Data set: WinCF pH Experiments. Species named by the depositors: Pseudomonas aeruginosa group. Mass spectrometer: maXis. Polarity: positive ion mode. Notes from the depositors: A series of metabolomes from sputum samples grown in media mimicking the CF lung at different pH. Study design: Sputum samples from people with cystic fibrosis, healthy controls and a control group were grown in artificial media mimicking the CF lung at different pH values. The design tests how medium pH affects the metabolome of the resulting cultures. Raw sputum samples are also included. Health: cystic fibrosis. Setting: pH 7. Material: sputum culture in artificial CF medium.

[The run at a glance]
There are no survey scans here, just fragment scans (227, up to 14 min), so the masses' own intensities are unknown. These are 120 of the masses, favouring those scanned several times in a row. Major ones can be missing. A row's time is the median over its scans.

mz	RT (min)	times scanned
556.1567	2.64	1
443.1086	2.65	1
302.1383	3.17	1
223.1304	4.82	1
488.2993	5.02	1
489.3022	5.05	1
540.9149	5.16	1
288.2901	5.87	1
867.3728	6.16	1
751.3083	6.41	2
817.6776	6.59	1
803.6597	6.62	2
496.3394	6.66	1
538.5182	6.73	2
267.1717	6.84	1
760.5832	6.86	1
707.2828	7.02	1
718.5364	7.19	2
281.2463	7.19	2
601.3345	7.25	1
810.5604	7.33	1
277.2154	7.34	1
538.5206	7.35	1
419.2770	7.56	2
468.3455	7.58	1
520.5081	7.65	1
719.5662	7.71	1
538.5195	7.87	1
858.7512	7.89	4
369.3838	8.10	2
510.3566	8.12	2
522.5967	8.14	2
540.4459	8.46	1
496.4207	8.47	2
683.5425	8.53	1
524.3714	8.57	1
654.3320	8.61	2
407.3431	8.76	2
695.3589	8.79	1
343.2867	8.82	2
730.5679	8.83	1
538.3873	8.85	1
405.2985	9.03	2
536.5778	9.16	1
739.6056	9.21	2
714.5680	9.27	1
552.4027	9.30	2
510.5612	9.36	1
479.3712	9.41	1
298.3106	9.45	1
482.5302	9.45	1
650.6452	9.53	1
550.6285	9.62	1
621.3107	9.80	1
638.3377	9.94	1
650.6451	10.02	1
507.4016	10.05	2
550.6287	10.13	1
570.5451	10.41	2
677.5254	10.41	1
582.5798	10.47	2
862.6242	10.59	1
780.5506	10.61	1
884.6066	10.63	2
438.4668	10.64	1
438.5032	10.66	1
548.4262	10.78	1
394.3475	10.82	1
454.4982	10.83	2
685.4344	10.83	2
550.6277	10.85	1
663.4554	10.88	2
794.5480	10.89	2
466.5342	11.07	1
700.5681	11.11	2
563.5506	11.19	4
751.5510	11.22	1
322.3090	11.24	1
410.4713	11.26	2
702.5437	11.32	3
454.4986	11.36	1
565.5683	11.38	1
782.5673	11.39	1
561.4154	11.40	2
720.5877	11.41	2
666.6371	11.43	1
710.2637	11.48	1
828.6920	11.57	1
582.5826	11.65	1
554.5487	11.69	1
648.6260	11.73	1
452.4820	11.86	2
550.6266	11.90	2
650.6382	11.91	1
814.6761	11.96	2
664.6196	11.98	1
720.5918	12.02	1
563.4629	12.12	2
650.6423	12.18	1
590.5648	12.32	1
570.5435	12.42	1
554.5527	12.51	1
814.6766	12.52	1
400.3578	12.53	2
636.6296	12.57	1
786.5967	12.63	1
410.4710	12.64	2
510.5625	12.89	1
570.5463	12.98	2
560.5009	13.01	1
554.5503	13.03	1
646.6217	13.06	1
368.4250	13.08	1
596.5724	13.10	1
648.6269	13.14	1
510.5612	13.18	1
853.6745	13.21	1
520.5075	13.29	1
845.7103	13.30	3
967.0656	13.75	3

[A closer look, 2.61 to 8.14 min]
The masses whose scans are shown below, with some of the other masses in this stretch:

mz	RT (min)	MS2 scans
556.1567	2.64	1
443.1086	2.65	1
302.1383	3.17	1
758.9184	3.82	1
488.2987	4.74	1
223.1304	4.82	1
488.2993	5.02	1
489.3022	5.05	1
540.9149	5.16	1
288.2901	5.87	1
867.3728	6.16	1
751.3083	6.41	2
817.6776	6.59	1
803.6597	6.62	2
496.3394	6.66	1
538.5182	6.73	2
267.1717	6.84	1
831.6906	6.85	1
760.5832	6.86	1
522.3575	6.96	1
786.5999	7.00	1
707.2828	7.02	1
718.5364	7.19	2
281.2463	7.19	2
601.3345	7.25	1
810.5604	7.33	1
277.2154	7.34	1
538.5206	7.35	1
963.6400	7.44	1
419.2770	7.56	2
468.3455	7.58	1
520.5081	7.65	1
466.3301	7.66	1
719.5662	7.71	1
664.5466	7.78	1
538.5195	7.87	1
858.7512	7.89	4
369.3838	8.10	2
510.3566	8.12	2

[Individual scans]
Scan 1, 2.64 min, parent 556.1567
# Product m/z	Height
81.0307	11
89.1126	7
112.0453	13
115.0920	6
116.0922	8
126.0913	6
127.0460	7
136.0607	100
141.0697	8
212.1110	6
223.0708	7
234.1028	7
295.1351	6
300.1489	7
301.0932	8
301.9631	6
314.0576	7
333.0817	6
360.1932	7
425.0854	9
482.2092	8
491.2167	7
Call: Tentative composition C20H27N7O10P+.
Structure candidates for C20H26N7O10P [M+H]+, most likely first: 0.38 Cc1cn(C2CC(OP(=O)(O)OCC3OC(n4cnc5c(N)ncnc54)CC3O)C(CO)O2)c(=O)[nH]c1=O; 0.06 Cc1cn(C2CC(O)C(COP(=O)(O)OC3CC(n4cnc5c(N)ncnc54)OC3CO)O2)c(=O)[nH]c1=O; 0.56 not listed
Fragment ions: 141.0697 C11H9+; 126.0913 C7H12NO+

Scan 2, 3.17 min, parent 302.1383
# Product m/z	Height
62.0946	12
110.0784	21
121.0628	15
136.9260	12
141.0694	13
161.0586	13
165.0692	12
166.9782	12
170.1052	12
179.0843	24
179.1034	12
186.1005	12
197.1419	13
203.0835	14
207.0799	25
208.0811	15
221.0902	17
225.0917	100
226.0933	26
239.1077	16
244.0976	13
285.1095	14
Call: The ion is C17H20NO4+. Some main peaks are unassigned, so the spectrum may be mixed.

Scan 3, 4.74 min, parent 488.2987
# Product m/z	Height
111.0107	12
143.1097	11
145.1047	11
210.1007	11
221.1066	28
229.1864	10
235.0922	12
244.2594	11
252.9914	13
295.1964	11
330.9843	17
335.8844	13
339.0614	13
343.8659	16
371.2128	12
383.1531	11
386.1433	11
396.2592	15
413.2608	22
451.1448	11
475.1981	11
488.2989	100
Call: Tentative composition C26H43NNaO6+. A better scan would help confirm this. Some main peaks are unassigned, so the spectrum may be mixed.

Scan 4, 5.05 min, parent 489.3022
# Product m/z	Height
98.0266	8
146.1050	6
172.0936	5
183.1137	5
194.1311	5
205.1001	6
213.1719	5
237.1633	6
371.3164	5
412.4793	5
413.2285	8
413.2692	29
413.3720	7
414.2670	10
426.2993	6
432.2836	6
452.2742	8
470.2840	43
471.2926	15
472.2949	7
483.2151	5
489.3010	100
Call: [M+Na]+ of C26H43NO6; a weak lead is glycocholic acid, CC(CCC(=O)NCC(=O)O)C1CCC2C3C(O)CC4CC(O)CCC4(C)C3CC(O)C12C or something close to it. The selected precursor is its M+1 isotope peak.

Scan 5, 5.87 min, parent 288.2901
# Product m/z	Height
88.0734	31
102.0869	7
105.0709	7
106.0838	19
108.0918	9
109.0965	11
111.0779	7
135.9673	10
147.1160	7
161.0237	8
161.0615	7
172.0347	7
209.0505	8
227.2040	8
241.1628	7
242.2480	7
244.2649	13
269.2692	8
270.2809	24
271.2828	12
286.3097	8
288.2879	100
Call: Tentative composition C17H38NO2+.

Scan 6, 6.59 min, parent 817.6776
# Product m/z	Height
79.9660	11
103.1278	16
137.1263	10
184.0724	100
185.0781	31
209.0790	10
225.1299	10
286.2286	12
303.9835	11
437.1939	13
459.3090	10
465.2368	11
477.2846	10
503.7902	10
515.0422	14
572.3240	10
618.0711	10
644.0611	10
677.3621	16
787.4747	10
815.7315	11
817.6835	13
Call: Tentative composition C46H94N2O7P+. A better scan would help confirm this.

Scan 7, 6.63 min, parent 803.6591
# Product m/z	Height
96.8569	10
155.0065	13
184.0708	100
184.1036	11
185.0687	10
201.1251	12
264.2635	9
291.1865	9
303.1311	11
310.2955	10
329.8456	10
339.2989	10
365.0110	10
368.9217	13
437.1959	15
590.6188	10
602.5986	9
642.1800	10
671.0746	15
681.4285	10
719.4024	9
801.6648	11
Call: Tentative composition C45H92N2O7P+. A better scan would help confirm this.

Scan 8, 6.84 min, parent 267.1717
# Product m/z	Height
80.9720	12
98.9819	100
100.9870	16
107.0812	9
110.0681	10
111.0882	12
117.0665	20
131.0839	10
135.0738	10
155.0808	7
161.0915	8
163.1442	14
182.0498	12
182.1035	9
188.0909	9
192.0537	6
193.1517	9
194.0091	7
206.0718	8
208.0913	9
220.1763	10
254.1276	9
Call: Tentative composition C12H28O4P+. Some main peaks are unassigned, so the spectrum may be mixed.

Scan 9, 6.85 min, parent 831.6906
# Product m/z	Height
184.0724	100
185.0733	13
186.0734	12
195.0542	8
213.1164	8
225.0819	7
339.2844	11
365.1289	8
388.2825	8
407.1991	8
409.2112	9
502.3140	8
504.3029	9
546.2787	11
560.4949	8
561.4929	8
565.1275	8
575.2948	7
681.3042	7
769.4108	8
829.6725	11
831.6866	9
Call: Tentative composition C47H96N2O7P+.
Fragment ions: 831.6866 C47H96N2O7P+ precursor; 388.2825 C24H38NO3+; 184.0724 C5H15NO4P+

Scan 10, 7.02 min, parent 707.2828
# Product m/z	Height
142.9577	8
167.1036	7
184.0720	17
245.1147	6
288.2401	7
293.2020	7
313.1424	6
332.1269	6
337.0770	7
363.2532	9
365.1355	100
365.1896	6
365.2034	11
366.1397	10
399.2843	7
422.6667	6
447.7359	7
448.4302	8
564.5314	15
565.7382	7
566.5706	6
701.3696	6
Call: Tentative composition C40H44NaO10+.
Fragment ions: 363.2532 C22H35O4+; 245.1147 C13H18NaO3+; 167.1036 C8H16NaO2+

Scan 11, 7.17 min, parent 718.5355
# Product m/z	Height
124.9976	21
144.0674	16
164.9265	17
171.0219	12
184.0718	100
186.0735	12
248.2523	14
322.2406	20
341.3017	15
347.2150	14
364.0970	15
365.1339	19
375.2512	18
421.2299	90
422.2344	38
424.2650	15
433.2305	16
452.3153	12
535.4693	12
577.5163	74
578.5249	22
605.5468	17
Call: Tentative composition C39H77NO8P+.

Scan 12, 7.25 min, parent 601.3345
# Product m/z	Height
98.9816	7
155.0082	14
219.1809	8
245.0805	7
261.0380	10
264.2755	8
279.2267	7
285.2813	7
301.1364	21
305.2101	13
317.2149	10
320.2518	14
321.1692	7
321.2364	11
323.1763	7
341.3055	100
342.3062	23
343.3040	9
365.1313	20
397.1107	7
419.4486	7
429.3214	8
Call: Tentatively the lipid LPI 18:0 (C27H53O12P, [M+H]+).
Fragment ions: 429.3214 C24H45O6+; 341.3055 C21H41O3+; 323.1763 C18H28O3P+; 321.1692 C18H25O5+; 305.2101 C19H29O3+; 245.0805 C14H13O4+

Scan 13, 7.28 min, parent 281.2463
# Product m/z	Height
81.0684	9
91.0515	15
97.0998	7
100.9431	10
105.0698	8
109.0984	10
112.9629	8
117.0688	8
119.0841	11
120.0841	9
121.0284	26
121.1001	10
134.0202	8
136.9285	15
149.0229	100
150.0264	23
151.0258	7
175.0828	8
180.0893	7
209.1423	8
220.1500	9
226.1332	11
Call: Tentative composition C18H33O2+. A better scan would help confirm this. Some main peaks are unassigned, so the spectrum may be mixed.

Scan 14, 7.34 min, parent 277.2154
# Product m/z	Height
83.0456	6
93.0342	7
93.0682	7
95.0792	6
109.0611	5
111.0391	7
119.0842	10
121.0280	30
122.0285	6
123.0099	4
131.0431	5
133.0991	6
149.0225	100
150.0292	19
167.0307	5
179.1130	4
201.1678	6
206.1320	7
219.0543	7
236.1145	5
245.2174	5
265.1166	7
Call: Tentative composition C18H29O2+. Some main peaks are unassigned, so the spectrum may be mixed.

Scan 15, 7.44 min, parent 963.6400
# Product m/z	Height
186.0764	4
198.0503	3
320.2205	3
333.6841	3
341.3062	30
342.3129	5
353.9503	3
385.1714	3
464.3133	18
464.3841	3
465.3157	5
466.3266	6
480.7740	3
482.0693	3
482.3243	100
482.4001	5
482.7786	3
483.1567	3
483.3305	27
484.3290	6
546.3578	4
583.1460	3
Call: Tentative composition C46H97N2O14P2+. A better scan would help confirm this.
Fragment ions: 466.3266 C23H49NO6P+

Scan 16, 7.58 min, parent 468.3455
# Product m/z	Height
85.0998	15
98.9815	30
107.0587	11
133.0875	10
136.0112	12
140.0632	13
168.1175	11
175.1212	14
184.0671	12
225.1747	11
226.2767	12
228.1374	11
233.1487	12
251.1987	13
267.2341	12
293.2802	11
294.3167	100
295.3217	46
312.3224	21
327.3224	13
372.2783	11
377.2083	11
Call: Tentatively the lipid LPE O-18:0 (C23H50NO6P, [M+H]+).

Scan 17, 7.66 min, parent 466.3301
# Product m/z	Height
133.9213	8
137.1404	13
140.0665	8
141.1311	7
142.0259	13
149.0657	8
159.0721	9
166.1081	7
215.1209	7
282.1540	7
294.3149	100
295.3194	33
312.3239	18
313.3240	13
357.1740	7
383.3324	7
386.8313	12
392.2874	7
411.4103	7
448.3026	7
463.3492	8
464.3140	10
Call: Tentatively the lipid LPE O-18:1 (C23H48NO6P, [M+H]+).
Fragment ions: 312.3239 C20H42NO+; 294.3149 C20H40N+; 142.0259 C2H9NO4P+

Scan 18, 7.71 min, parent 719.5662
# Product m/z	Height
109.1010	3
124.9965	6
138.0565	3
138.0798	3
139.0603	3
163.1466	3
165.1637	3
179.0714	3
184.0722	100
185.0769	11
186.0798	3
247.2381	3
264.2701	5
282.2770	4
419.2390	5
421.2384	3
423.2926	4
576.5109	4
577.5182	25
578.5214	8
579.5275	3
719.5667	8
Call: Tentative composition C39H80N2O7P+. A better scan would help confirm this.
Fragment ions: 719.5667 C39H80N2O7P+ precursor; 576.5109 C33H71NO4P+; 282.2770 C18H36NO+; 184.0722 C5H15NO4P+

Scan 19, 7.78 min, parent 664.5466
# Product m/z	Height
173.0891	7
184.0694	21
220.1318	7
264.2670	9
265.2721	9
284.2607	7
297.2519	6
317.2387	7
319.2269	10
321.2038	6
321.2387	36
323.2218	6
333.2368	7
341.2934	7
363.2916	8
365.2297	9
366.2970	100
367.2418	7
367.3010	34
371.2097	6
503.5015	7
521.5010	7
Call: Tentative composition C40H74NO6+. A better scan would help confirm this.

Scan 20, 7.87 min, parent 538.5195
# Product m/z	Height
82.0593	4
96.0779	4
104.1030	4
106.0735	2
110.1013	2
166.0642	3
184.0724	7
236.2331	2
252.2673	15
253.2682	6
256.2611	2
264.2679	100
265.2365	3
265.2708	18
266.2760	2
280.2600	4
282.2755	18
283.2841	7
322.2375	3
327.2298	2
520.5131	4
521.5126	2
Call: Tentatively the lipid Cer 34:1;O2 (C34H67NO3, [M+H]+). A better scan would help confirm this.
Fragment ions: 264.2679 C18H34N+; 252.2673 C17H34N+

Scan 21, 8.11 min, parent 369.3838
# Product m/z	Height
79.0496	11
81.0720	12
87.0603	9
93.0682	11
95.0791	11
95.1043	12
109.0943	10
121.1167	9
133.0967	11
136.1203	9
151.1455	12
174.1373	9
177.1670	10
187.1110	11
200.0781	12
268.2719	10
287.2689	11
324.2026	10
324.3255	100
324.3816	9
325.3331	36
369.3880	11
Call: Tentative composition C23H49N2O+.
Structure candidates for C23H48N2O [M+H]+, most likely first: 0.33 Stearamidopropyl dimethylamine, CCCCCCCCCCCCCCCCCC(=O)NCCCN(C)C; 0.19 N-[3-(dimethylamino)propyl]-16-methylheptadecanamide, CC(C)CCCCCCCCCCCCCCC(=O)NCCCN(C)C; 0.08 N-[1-(dimethylamino)propan-2-yl]octadecanamide, CCCCCCCCCCCCCCCCCC(=O)NC(C)CN(C)C; 0.40 not listed
Fragment ions: 324.3255 C21H42NO+ (loss of C2H7N)

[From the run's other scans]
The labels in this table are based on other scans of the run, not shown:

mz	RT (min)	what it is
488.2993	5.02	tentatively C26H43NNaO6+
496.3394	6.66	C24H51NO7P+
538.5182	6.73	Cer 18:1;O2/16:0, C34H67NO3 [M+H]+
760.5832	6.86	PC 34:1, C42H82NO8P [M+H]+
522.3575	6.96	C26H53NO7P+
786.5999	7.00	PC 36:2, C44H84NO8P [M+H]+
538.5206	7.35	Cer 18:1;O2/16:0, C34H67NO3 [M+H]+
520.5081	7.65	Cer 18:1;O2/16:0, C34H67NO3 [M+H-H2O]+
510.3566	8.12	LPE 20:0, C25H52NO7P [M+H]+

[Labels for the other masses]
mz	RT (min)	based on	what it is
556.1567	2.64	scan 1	tentatively C20H27N7O10P+
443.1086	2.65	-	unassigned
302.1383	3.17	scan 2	probably C17H20NO4+ (the spectrum may be mixed)
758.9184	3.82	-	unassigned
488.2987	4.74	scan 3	tentatively C26H43NNaO6+ (the spectrum may be mixed)
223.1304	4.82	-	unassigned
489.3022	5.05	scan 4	perhaps an isotope peak of C26H43NNaO6+
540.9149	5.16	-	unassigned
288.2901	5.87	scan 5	tentatively C17H38NO2+
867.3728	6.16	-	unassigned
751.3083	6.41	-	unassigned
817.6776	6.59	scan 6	tentatively C46H94N2O7P+
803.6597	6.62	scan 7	tentatively C45H92N2O7P+
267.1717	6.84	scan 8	tentatively C12H28O4P+ (the spectrum may be mixed)
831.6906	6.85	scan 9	tentatively C47H96N2O7P+
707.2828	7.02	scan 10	tentatively C40H44NaO10+
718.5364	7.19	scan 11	tentatively C39H77NO8P+
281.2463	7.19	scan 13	tentatively C18H33O2+ (the spectrum may be mixed)
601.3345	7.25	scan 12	tentatively LPI 18:0, C27H53O12P [M+H]+
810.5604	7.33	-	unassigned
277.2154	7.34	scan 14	tentatively C18H29O2+ (the spectrum may be mixed)
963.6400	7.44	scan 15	tentatively C46H97N2O14P2+
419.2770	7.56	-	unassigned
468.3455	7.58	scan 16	tentatively LPE O-18:0, C23H50NO6P [M+H]+
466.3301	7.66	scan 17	tentatively LPE O-18:1, C23H48NO6P [M+H]+
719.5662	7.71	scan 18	tentatively C39H80N2O7P+
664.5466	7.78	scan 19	tentatively C40H74NO6+
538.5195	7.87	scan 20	tentatively Cer 34:1;O2, C34H67NO3 [M+H]+
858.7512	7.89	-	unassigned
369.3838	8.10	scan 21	tentatively C23H49N2O+